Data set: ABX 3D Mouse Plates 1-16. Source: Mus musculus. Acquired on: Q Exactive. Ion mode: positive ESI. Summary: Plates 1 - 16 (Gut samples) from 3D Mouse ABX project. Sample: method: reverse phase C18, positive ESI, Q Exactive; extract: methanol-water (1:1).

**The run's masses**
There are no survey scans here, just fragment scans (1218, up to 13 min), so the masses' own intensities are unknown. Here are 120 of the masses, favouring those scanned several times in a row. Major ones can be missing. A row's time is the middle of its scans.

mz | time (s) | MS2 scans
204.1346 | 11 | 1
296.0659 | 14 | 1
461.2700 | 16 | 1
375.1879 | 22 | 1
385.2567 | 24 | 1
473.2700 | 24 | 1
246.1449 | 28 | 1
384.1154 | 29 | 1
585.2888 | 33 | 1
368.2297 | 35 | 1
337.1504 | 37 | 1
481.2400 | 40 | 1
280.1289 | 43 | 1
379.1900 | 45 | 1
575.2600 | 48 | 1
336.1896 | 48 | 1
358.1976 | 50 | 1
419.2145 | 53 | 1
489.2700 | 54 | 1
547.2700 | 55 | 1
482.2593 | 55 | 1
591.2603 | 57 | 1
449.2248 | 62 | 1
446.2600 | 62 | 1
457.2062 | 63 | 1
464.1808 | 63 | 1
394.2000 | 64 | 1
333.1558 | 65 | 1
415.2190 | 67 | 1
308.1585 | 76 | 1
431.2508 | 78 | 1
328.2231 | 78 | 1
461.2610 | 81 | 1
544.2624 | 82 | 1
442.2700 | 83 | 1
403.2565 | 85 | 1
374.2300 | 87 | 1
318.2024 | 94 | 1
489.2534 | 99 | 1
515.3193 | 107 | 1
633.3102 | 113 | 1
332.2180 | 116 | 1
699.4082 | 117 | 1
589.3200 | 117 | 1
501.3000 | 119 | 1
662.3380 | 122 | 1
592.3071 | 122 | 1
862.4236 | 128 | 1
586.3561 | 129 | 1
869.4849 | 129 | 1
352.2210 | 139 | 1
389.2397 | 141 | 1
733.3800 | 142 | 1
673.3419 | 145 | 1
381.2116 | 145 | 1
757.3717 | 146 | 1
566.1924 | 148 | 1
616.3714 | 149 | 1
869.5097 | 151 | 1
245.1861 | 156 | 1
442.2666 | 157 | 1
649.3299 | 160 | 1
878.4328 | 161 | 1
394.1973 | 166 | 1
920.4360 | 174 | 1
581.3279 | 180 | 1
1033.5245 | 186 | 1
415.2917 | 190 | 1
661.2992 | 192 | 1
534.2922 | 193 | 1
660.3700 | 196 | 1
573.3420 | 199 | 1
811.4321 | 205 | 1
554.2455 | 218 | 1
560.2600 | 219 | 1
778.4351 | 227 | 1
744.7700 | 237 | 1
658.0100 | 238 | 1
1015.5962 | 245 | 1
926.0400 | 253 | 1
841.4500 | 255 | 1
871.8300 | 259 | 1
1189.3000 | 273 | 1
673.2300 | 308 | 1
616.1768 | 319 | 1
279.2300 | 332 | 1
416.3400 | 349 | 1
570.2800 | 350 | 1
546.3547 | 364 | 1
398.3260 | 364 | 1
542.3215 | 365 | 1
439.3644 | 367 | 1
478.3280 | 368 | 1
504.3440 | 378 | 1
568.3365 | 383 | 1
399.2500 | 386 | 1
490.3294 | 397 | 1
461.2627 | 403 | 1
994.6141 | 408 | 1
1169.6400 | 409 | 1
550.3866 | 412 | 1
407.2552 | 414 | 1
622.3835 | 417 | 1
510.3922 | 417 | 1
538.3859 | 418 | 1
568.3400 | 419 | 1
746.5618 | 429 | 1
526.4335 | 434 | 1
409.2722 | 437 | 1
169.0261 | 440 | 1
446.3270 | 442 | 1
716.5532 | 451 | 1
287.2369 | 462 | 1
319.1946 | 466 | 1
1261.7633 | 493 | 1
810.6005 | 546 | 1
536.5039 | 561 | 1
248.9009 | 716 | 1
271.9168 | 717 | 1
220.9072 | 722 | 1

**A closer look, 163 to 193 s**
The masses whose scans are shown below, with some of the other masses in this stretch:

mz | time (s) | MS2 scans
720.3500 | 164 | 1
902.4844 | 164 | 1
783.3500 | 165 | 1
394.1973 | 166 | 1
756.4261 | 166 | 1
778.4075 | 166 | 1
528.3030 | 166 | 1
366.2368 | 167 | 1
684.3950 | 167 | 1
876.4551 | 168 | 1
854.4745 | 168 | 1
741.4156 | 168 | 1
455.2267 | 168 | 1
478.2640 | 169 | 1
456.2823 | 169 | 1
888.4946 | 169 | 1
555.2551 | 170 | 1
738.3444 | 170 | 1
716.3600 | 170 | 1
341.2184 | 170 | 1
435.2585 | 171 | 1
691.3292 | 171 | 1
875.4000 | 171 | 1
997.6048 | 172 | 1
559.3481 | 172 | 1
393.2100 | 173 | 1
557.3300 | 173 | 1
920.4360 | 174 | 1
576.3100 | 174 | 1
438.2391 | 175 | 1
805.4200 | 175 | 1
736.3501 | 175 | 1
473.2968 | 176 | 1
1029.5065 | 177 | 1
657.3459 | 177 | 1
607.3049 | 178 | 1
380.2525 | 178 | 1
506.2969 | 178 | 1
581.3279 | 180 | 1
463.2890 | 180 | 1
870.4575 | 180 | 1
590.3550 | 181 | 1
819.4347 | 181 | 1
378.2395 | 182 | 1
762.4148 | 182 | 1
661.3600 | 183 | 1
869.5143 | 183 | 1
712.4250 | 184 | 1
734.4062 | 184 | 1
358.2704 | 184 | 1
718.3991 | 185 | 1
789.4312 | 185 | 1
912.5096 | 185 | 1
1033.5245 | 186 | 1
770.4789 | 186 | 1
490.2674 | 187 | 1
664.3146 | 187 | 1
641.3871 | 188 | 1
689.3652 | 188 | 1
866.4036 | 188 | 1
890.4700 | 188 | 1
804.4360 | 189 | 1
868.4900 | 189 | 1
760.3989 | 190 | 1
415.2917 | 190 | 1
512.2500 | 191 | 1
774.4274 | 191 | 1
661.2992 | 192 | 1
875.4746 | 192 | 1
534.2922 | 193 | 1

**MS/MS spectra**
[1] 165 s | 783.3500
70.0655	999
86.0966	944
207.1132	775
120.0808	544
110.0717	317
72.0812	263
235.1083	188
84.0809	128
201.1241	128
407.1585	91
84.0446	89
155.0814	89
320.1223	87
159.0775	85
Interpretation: Fragments with one fitting formula: 155.0814 C7H11N2O2+, 120.0808 C8H10N+, 110.0717 C5H8N3+, 86.0966 C5H12N+, 84.0809 C5H10N+, 84.0446 C4H6NO+, 72.0812 C4H10N+, 70.0655 C4H8N+. Possible markers: 120.0808 (phenylalanine immonium), 110.0717 (histidine immonium), 86.0966 (leucine or isoleucine immonium).

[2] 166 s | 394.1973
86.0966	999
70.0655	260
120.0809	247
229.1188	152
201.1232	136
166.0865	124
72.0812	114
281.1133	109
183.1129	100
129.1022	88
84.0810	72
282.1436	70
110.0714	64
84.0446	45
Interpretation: Likely formula C19H27N3O6 ([M+H]+, ion C19H28N3O6+). Confidence 1.00.
Chance of each structure for C19H27N3O6 [M+H]+:
20% Ile-Asp-Phe, CCC(C)C(N)C(=O)NC(CC(=O)O)C(=O)NC(Cc1ccccc1)C(=O)O
11% Leu-Asp-Phe, CC(C)CC(N)C(=O)NC(CC(=O)O)C(=O)NC(Cc1ccccc1)C(=O)O
69% none of these
Peak assignments:
281.1133: C13H17N2O5+
229.1188: C10H17N2O4+
201.1232: C9H17N2O3+
183.1129: C9H15N2O2+
166.0865: C9H12NO2+
120.0809: C8H10N+
110.0714: C5H8N3+
86.0966: C5H12N+
84.0810: C5H10N+
84.0446: C4H6NO+
72.0812: C4H10N+
70.0655: C4H8N+

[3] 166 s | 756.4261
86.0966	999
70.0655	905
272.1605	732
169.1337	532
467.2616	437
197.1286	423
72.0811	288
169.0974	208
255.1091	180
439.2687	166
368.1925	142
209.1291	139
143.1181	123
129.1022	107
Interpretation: Fragments with one fitting formula: 169.1337 C9H17N2O+, 169.0974 C8H13N2O2+, 143.1181 C7H15N2O+, 86.0966 C5H12N+, 72.0811 C4H10N+, 70.0655 C4H8N+. Possible markers: 86.0966 (leucine or isoleucine immonium), 70.0655 (proline immonium).

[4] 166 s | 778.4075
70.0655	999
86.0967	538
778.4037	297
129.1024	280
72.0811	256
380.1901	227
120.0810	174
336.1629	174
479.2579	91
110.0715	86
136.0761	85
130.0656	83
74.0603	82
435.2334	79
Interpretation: Fragments with one fitting formula: 136.0761 C8H10NO+, 130.0656 C9H8N+, 120.0810 C8H10N+, 110.0715 C5H8N3+, 86.0967 C5H12N+, 74.0603 C3H8NO+, 72.0811 C4H10N+, 70.0655 C4H8N+. Possible markers: 120.0810 (phenylalanine immonium), 86.0967 (leucine or isoleucine immonium), 70.0655 (proline immonium).

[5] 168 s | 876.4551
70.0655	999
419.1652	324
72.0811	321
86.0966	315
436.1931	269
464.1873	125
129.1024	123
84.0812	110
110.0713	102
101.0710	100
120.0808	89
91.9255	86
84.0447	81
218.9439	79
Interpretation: Likely formula C37H63N11O12 ([M+Na]+, ion C37H63N11NaO12+). This ion alone may not settle the call. Confidence 0.83.
Peak assignments:
120.0808: C8H10N+
110.0713: C5H8N3+
101.0710: C4H9N2O+
86.0966: C5H12N+
84.0812: C5H10N+
84.0447: C4H6NO+
72.0811: C4H10N+
70.0655: C4H8N+

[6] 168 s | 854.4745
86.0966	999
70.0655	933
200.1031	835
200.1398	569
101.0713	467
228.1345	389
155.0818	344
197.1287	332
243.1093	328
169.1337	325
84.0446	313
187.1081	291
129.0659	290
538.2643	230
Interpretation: Elutes with scan 5, and together they fit one molecule, C37H63N11O12, as [M+Na]+ there and [M+H]+ here. So this ion is probably C37H64N11O12+.
Peak assignments:
243.1093: C9H15N4O4+
228.1345: C10H18N3O3+
200.1398: C9H18N3O2+
200.1031: C8H14N3O3+
197.1287: C10H17N2O2+
187.1081: C8H15N2O3+
169.1337: C9H17N2O+
155.0818: C7H11N2O2+
129.0659: C5H9N2O2+
101.0713: C4H9N2O+
86.0966: C5H12N+
84.0446: C4H6NO+
70.0655: C4H8N+

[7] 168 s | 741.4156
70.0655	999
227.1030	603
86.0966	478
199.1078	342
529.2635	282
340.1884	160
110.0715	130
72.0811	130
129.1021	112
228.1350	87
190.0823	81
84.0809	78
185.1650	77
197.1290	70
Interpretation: Likely formula C33H56N8O11 ([M+H]+, ion C33H57N8O11+). Confidence 0.74.
Peak assignments:
228.1350: C10H18N3O3+
227.1030: C10H15N2O4+
199.1078: C9H15N2O3+
197.1290: C10H17N2O2+
190.0823: C6H12N3O4+
185.1650: C10H21N2O+
110.0715: C5H8N3+
86.0966: C5H12N+
84.0809: C5H10N+
72.0811: C4H10N+
70.0655: C4H8N+

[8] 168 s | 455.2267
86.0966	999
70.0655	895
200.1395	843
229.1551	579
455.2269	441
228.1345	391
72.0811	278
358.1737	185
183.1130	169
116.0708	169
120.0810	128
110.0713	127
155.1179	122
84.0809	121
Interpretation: Likely formula C22H32N4O5 ([M+Na]+, ion C22H32N4NaO5+). This ion alone may not settle the call. Confidence 0.85.
Peak assignments:
455.2269: C22H32N4NaO5+ precursor
358.1737: C17H25N3NaO4+
229.1551: C11H21N2O3+
228.1345: C10H18N3O3+
200.1395: C9H18N3O2+
183.1130: C9H15N2O2+
155.1179: C8H15N2O+
120.0810: C8H10N+
116.0708: C5H10NO2+
110.0713: C5H8N3+
86.0966: C5H12N+
84.0809: C5H10N+
72.0811: C4H10N+
70.0655: C4H8N+

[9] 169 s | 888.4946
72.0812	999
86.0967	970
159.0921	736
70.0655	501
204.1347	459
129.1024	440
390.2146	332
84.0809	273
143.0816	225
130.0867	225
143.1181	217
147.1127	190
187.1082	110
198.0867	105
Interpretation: Best ion formula, uncertain: C41H66N11O11+. Confidence 0.65.
Peak assignments:
204.1347: C8H18N3O3+
198.0867: C8H12N3O3+
187.1082: C8H15N2O3+
159.0921: C10H11N2+
147.1127: C6H15N2O2+
143.1181: C7H15N2O+
143.0816: C6H11N2O2+
130.0867: C6H12NO2+
86.0967: C5H12N+
84.0809: C5H10N+
72.0812: C4H10N+
70.0655: C4H8N+

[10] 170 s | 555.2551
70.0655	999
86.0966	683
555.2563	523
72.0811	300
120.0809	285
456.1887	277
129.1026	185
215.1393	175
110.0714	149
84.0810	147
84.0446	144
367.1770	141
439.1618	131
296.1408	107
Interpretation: Ranked ion formulas (unconfirmed): C26H39N2O11+, score 0.50. Fragments with one fitting formula: 120.0809 C8H10N+, 110.0714 C5H8N3+, 86.0966 C5H12N+, 84.0810 C5H10N+, 84.0446 C4H6NO+, 72.0811 C4H10N+, 70.0655 C4H8N+. Possible markers: 120.0809 (phenylalanine immonium), 86.0966 (leucine or isoleucine immonium), 70.0655 (proline immonium).

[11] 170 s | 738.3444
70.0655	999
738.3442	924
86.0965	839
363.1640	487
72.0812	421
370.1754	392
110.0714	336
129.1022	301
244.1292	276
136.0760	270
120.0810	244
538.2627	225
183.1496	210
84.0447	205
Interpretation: Best ion formula, uncertain: C34H49N7NaO10+. This ion alone may not settle the call. Confidence 0.70.
Peak assignments:
738.3442: C34H49N7NaO10+ precursor
183.1496: C10H19N2O+
136.0760: C8H10NO+
120.0810: C8H10N+
110.0714: C5H8N3+
86.0965: C5H12N+
84.0447: C4H6NO+
72.0812: C4H10N+
70.0655: C4H8N+

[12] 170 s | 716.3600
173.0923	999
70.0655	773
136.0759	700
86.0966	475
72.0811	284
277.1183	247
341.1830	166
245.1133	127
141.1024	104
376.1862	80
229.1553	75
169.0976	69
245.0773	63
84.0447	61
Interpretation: Ranked ion formulas (unconfirmed): C33H54N3O14+, score 0.24. Fragments with one fitting formula: 173.0923 C7H13N2O3+, 169.0976 C8H13N2O2+, 141.1024 C7H13N2O+, 136.0759 C8H10NO+, 86.0966 C5H12N+, 84.0447 C4H6NO+, 72.0811 C4H10N+, 70.0655 C4H8N+. Possible markers: 136.0759 (tyrosine immonium), 86.0966 (leucine or isoleucine immonium), 70.0655 (proline immonium).

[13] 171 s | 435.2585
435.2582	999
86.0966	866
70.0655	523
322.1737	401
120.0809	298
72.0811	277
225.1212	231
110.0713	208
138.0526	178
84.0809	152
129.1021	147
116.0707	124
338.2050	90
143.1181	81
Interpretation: Fragments with one fitting formula: 143.1181 C7H15N2O+, 120.0809 C8H10N+, 116.0707 C5H10NO2+, 110.0713 C5H8N3+, 86.0966 C5H12N+, 84.0809 C5H10N+, 72.0811 C4H10N+, 70.0655 C4H8N+. Possible markers: 120.0809 (phenylalanine immonium), 110.0713 (histidine immonium), 86.0966 (leucine or isoleucine immonium).

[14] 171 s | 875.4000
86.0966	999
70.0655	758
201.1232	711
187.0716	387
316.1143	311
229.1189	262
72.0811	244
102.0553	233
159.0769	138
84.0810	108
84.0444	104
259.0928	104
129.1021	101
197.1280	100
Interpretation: Best ion formula, uncertain: C37H60KN10O12+. This ion alone may not settle the call. Confidence 0.57.
Peak assignments:
229.1189: C10H17N2O4+
197.1280: C10H17N2O2+
159.0769: C6H11N2O3+
102.0553: C4H8NO2+
86.0966: C5H12N+
84.0810: C5H10N+
84.0444: C4H6NO+
72.0811: C4H10N+
70.0655: C4H8N+

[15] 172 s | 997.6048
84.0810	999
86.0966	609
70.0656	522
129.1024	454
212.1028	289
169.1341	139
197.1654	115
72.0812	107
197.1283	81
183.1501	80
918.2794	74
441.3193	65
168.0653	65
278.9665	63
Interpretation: Best ion formula, uncertain: C45H81N12O13+. Confidence 0.57.
Peak assignments:
212.1028: C9H14N3O3+
197.1654: C11H21N2O+
197.1283: C10H17N2O2+
183.1501: C10H19N2O+
169.1341: C9H17N2O+
168.0653: C8H10NO3+
86.0966: C5H12N+
84.0810: C5H10N+
72.0812: C4H10N+
70.0656: C4H8N+

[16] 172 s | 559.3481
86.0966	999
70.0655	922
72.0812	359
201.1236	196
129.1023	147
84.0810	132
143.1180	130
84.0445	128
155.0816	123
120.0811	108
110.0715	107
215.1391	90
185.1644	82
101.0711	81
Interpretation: Fragments with one fitting formula: 155.0816 C7H11N2O2+, 143.1180 C7H15N2O+, 120.0811 C8H10N+, 110.0715 C5H8N3+, 101.0711 C4H9N2O+, 86.0966 C5H12N+, 84.0810 C5H10N+, 84.0445 C4H6NO+, 72.0812 C4H10N+, 70.0655 C4H8N+. Possible markers: 86.0966 (leucine or isoleucine immonium), 70.0655 (proline immonium).

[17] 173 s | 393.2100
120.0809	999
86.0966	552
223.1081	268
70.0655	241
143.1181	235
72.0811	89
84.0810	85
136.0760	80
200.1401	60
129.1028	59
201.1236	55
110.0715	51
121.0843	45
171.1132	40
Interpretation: Ranked ion formulas (unconfirmed): C14H29N6O7+, score 0.13. Fragments with one fitting formula: 143.1181 C7H15N2O+, 136.0760 C8H10NO+, 120.0809 C8H10N+, 110.0715 C5H8N3+, 86.0966 C5H12N+, 84.0810 C5H10N+, 72.0811 C4H10N+, 70.0655 C4H8N+. Possible markers: 120.0809 (phenylalanine immonium), 86.0966 (leucine or isoleucine immonium), 70.0655 (proline immonium).

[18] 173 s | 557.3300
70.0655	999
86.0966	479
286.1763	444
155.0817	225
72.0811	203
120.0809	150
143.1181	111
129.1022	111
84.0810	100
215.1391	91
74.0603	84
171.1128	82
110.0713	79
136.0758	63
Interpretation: Best ion formula, uncertain: C25H45N6O8+. A better scan would help confirm this. Confidence 0.84.
Peak assignments:
286.1763: C13H24N3O4+
215.1391: C10H19N2O3+
171.1128: C8H15N2O2+
155.0817: C7H11N2O2+
143.1181: C7H15N2O+
136.0758: C8H10NO+
120.0809: C8H10N+
110.0713: C5H8N3+
86.0966: C5H12N+
84.0810: C5H10N+
74.0603: C3H8NO+
72.0811: C4H10N+
70.0655: C4H8N+

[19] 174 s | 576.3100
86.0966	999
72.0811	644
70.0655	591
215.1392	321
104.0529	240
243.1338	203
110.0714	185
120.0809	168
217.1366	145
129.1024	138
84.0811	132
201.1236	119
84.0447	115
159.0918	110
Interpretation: Ranked ion formulas (unconfirmed): C30H46N3O6S+, score 0.42. Fragments with one fitting formula: 159.0918 C10H11N2+, 120.0809 C8H10N+, 110.0714 C5H8N3+, 86.0966 C5H12N+, 84.0811 C5H10N+, 84.0447 C4H6NO+, 72.0811 C4H10N+, 70.0655 C4H8N+. Possible markers: 120.0809 (phenylalanine immonium), 110.0714 (histidine immonium), 86.0966 (leucine or isoleucine immonium).

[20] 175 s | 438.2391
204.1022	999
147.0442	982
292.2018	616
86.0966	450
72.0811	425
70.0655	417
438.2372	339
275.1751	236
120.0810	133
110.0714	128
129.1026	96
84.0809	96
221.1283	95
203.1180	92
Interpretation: Tentatively Dicoumaroyl Spermidine, O=C(C=Cc1ccc(O)cc1)NCCCCNCCCNC(=O)C=Cc1ccc(O)cc1 (C25H31N3O4, [M+H]+). Confidence 0.51.
Chance of each structure for C25H31N3O4 [M+H]+:
51% Dicoumaroyl Spermidine, O=C(C=Cc1ccc(O)cc1)NCCCCNCCCNC(=O)C=Cc1ccc(O)cc1
9% O=C1CC(c2ccc(O)cc2)NCCCN(C(=O)C=Cc2ccc(O)cc2)CCCCN1
3% O=C1CC(c2ccc(O)cc2)NCCCCN(C(=O)C=Cc2ccc(O)cc2)CCCN1 (in silico)
37% none of these
Peak assignments:
438.2372: C25H32N3O4+ precursor
292.2018: C16H26N3O2+
275.1751: C16H23N2O2+
221.1283: C12H17N2O2+
204.1022: C12H14NO2+
203.1180: C12H15N2O+
147.0442: C9H7O2+
120.0810: C8H10N+
110.0714: C5H8N3+
86.0966: C5H12N+
84.0809: C5H10N+
72.0811: C4H10N+
70.0655: C4H8N+

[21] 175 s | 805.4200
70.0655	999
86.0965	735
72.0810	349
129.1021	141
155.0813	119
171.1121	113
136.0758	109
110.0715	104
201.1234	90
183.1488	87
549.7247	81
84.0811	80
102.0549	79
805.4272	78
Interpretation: Fragments with one fitting formula: 136.0758 C8H10NO+, 110.0715 C5H8N3+, 102.0549 C4H8NO2+, 86.0965 C5H12N+, 84.0811 C5H10N+, 72.0810 C4H10N+, 70.0655 C4H8N+. Possible markers: 86.0965 (leucine or isoleucine immonium), 70.0655 (proline immonium).

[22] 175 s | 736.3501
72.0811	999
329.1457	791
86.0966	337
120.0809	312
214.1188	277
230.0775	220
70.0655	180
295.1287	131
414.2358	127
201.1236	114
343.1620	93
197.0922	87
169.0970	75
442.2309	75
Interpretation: Likely formula C33H49N7O12 ([M+H]+, ion C33H50N7O12+). Confidence 0.72.
Chance of each structure for C33H49N7O12 [M+H]+:
10% CCC(C)C(NC(=O)C(CC(=O)O)NC(=O)C(CC(N)=O)NC(=O)C(N)C(C)C)C(=O)NC(Cc1ccccc1)C(=O)NC(CCC(=O)O)C(=O)O (in silico)
90% none of these
Peak assignments:
442.2309: C19H32N5O7+
414.2358: C18H32N5O6+
343.1620: C14H23N4O6+
295.1287: C14H19N2O5+
230.0775: C8H12N3O5+
214.1188: C9H16N3O3+
201.1236: C9H17N2O3+
197.0922: C9H13N2O3+
169.0970: C8H13N2O2+
120.0809: C8H10N+
86.0966: C5H12N+
72.0811: C4H10N+
70.0655: C4H8N+

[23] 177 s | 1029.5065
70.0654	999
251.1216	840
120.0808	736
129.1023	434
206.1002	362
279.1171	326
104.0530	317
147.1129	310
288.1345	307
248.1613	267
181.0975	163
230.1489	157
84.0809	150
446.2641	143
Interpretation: Best ion formula, uncertain: C48H73N10O13S+. Confidence 0.72.
Chance of each structure for C48H72N10O13S [M+H]+:
12% CSCCC(N)C(=O)NC(Cc1ccccc1)C(=O)NC(C)C(=O)NC(CO)C(=O)NC(Cc1ccccc1)C(=O)N1CCCC1C(=O)NC(C(=O)NC(C(=O)NC(CCCCN)C(=O)O)C(C)O)C(C)O (in silico)
88% none of these
Peak assignments:
147.1129: C6H15N2O2+
120.0808: C8H10N+
104.0530: C4H10NS+
84.0809: C5H10N+
70.0654: C4H8N+

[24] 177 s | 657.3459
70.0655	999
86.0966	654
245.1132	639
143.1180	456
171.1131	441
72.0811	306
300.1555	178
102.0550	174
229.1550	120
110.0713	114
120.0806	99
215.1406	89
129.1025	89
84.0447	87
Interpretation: Best ion formula, uncertain: C29H49N6O11+. Confidence 0.58.
Peak assignments:
300.1555: C13H22N3O5+
245.1132: C10H17N2O5+
229.1550: C11H21N2O3+
171.1131: C8H15N2O2+
143.1180: C7H15N2O+
120.0806: C8H10N+
110.0713: C5H8N3+
102.0550: C4H8NO2+
86.0966: C5H12N+
84.0447: C4H6NO+
72.0811: C4H10N+
70.0655: C4H8N+

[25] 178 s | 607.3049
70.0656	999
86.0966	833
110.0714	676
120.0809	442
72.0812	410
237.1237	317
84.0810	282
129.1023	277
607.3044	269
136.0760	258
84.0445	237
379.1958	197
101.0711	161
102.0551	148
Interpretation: Best ion formula, uncertain: C26H44N6NaO9+. This ion alone may not settle the call. Confidence 0.69.
Peak assignments:
607.3044: C26H44N6NaO9+ precursor
237.1237: C12H17N2O3+
136.0760: C8H10NO+
120.0809: C8H10N+
110.0714: C5H8N3+
102.0551: C4H8NO2+
101.0711: C4H9N2O+
86.0966: C5H12N+
84.0810: C5H10N+
84.0445: C4H6NO+
72.0812: C4H10N+
70.0656: C4H8N+

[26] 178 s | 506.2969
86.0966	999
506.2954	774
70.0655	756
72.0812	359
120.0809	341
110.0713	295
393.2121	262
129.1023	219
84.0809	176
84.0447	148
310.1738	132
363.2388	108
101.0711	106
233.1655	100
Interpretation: Ranked ion formulas (unconfirmed): C25H40N5O6+, score 0.14. Fragments with one fitting formula: 120.0809 C8H10N+, 110.0713 C5H8N3+, 101.0711 C4H9N2O+, 86.0966 C5H12N+, 84.0809 C5H10N+, 84.0447 C4H6NO+, 72.0812 C4H10N+, 70.0655 C4H8N+. Possible markers: 120.0809 (phenylalanine immonium), 110.0713 (histidine immonium), 86.0966 (leucine or isoleucine immonium).

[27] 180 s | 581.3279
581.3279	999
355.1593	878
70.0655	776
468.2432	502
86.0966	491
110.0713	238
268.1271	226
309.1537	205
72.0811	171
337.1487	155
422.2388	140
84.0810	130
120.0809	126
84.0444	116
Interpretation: Best ion formula, uncertain: C27H45N6O8+. This ion alone may not settle the call. Confidence 0.64.
Peak assignments:
581.3279: C27H45N6O8+ precursor
422.2388: C20H32N5O5+
120.0809: C8H10N+
110.0713: C5H8N3+
86.0966: C5H12N+
84.0810: C5H10N+
84.0444: C4H6NO+
72.0811: C4H10N+
70.0655: C4H8N+

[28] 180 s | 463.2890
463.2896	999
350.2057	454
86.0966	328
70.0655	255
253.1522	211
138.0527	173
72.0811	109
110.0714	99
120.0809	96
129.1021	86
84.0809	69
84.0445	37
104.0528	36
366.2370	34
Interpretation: Likely formula C22H40N4O5 ([M+Na]+, ion C22H40N4NaO5+). Confidence 0.74.
Peak assignments:
463.2896: C22H40N4NaO5+ precursor
366.2370: C17H33N3NaO4+
350.2057: C16H29N3NaO4+
253.1522: C11H22N2NaO3+
138.0527: C5H9NNaO2+
120.0809: C8H10N+
110.0714: C5H8N3+
86.0966: C5H12N+
84.0809: C5H10N+
84.0445: C4H6NO+
72.0811: C4H10N+
70.0655: C4H8N+

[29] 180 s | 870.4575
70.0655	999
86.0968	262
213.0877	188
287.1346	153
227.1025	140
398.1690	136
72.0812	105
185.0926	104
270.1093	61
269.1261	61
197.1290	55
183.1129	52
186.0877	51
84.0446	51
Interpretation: Likely formula C38H63N9O14 ([M+H]+, ion C38H64N9O14+). Confidence 0.71. Class: Polypeptides.
Peak assignments:
269.1261: C12H13N8+
227.1025: C10H15N2O4+
197.1290: C10H17N2O2+
186.0877: C7H12N3O3+
185.0926: C8H13N2O3+
183.1129: C9H15N2O2+
86.0968: C5H12N+
84.0446: C4H6NO+
72.0812: C4H10N+
70.0655: C4H8N+

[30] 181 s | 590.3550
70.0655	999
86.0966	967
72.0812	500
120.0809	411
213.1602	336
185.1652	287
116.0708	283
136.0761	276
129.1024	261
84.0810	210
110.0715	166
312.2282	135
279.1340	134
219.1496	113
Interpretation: [M+H]+ of C30H47N5O7; a weak lead is CC(C)CC(N)C(=O)NC(C(=O)NC(C(=O)NC(Cc1ccc(O)cc1)C(=O)N1CCCC1C(=O)O)C(C)C)C(C)C or something close to it. Confidence 0.51.
Chance of each structure for C30H47N5O7 [M+H]+:
40% CC(C)CC(N)C(=O)NC(C(=O)NC(C(=O)NC(Cc1ccc(O)cc1)C(=O)N1CCCC1C(=O)O)C(C)C)C(C)C
3% CC(C)CC(NC(=O)C(N)C(C)C)C(=O)NC(C(=O)NC(Cc1ccc(O)cc1)C(=O)N1CCCC1C(=O)O)C(C)C (in silico)
57% none of these
Peak assignments:
312.2282: C16H30N3O3+
279.1340: C14H19N2O4+
219.1496: C13H19N2O+
213.1602: C11H21N2O2+
185.1652: C10H21N2O+
136.0761: C8H10NO+
120.0809: C8H10N+
116.0708: C5H10NO2+
110.0715: C5H8N3+
86.0966: C5H12N+
84.0810: C5H10N+
72.0812: C4H10N+
70.0655: C4H8N+

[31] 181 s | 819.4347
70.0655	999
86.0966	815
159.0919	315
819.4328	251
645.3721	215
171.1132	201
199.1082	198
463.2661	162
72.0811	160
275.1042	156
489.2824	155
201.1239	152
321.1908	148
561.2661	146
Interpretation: Likely formula C35H60N10O11 ([M+Na]+, ion C35H60N10NaO11+). This ion alone may not settle the call. Confidence 0.72.
Peak assignments:
819.4328: C35H60N10NaO11+ precursor
201.1239: C9H17N2O3+
199.1082: C9H15N2O3+
171.1132: C8H15N2O2+
159.0919: C10H11N2+
86.0966: C5H12N+
72.0811: C4H10N+
70.0655: C4H8N+

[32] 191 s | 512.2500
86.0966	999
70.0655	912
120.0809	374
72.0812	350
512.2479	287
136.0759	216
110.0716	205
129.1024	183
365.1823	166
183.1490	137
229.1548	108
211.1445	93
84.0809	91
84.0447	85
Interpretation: Best ion formula, uncertain: C26H34N5O6+. This ion alone may not settle the call. Confidence 0.80.
Peak assignments:
512.2479: C26H34N5O6+ precursor
365.1823: C17H25N4O5+
229.1548: C11H21N2O3+
211.1445: C11H19N2O2+
183.1490: C10H19N2O+
136.0759: C8H10NO+
120.0809: C8H10N+
110.0716: C5H8N3+
86.0966: C5H12N+
84.0809: C5H10N+
84.0447: C4H6NO+
72.0812: C4H10N+
70.0655: C4H8N+

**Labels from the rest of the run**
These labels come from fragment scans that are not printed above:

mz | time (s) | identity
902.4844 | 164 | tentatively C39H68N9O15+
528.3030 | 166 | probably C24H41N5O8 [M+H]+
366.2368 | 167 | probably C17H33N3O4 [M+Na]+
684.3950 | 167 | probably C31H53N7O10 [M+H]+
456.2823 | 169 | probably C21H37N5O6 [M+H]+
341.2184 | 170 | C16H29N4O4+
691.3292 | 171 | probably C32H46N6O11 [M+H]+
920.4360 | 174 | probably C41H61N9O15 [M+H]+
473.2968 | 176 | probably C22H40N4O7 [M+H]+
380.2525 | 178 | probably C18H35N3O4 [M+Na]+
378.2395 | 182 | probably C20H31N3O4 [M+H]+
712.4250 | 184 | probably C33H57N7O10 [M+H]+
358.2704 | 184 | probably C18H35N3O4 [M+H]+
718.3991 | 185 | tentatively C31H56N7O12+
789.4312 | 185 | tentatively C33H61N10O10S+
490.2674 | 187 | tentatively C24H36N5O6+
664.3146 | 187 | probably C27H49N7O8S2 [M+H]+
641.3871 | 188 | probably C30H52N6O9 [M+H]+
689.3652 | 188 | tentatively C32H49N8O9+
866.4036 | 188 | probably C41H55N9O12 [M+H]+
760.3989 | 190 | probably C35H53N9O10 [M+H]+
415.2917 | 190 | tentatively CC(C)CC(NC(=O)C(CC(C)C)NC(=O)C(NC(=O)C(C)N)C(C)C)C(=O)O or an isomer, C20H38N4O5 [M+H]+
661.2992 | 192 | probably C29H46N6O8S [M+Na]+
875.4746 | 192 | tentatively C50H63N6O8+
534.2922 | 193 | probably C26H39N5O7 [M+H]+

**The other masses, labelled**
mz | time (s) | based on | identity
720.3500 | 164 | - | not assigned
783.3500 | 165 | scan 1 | not assigned
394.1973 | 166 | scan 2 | probably C19H27N3O6 [M+H]+
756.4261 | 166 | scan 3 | not assigned
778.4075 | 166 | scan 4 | not assigned
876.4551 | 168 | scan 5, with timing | probably [M+Na]+ of the molecule that gives 854.4745 (C37H63N11O12)
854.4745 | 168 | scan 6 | probably C37H63N11O12 [M+H]+
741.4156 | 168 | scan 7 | probably C33H56N8O11 [M+H]+
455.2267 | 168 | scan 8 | probably C22H32N4O5 [M+Na]+
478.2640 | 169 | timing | probably [M+Na]+ of the molecule that gives 456.2823 (C21H37N5O6)
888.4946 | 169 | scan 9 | tentatively C41H66N11O11+
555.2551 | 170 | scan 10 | not assigned
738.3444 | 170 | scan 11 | tentatively C34H49N7NaO10+
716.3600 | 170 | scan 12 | not assigned
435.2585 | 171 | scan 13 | not assigned
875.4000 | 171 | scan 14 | tentatively C37H60KN10O12+
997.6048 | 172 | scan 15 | tentatively C45H81N12O13+
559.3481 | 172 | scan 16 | not assigned
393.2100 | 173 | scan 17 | not assigned
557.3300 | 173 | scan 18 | tentatively C25H45N6O8+
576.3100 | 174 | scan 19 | not assigned
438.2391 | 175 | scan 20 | tentatively Dicoumaroyl Spermidine, C25H31N3O4 [M+H]+
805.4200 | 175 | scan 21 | not assigned
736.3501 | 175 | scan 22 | probably C33H49N7O12 [M+H]+
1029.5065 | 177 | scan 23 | tentatively C48H73N10O13S+
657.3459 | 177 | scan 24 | tentatively C29H49N6O11+
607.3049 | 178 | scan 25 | tentatively C26H44N6NaO9+
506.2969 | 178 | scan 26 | not assigned
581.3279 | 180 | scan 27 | tentatively C27H45N6O8+
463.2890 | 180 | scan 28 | probably C22H40N4O5 [M+Na]+
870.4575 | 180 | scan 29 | probably C38H63N9O14 [M+H]+
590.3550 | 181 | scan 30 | tentatively CC(C)CC(N)C(=O)NC(C(=O)NC(C(=O)NC(Cc1ccc(O)cc1)C(=O)N1CCCC1C(=O)O)C(C)C)C(C)C or an isomer, C30H47N5O7 [M+H]+
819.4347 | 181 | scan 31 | probably C35H60N10O11 [M+Na]+
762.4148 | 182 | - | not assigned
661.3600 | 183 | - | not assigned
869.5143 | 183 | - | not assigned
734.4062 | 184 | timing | probably [M+Na]+ of the molecule that gives 712.4250 (C33H57N7O10)
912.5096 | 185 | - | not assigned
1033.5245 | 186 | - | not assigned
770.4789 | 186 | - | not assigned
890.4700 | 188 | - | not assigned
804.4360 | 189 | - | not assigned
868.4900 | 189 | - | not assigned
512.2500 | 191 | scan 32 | tentatively C26H34N5O6+
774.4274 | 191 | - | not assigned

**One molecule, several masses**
- At 168 s, 2 masses probably come from one molecule, C37H63N11O12: 854.4745 [M+H]+ and 876.4551 [M+Na]+.
- At 169 s, 2 masses probably come from one molecule, C21H37N5O6: 456.2823 [M+H]+ and 478.2640 [M+Na]+.
- At 184 s, 2 masses probably come from one molecule, C33H57N7O10: 712.4250 [M+H]+ and 734.4062 [M+Na]+.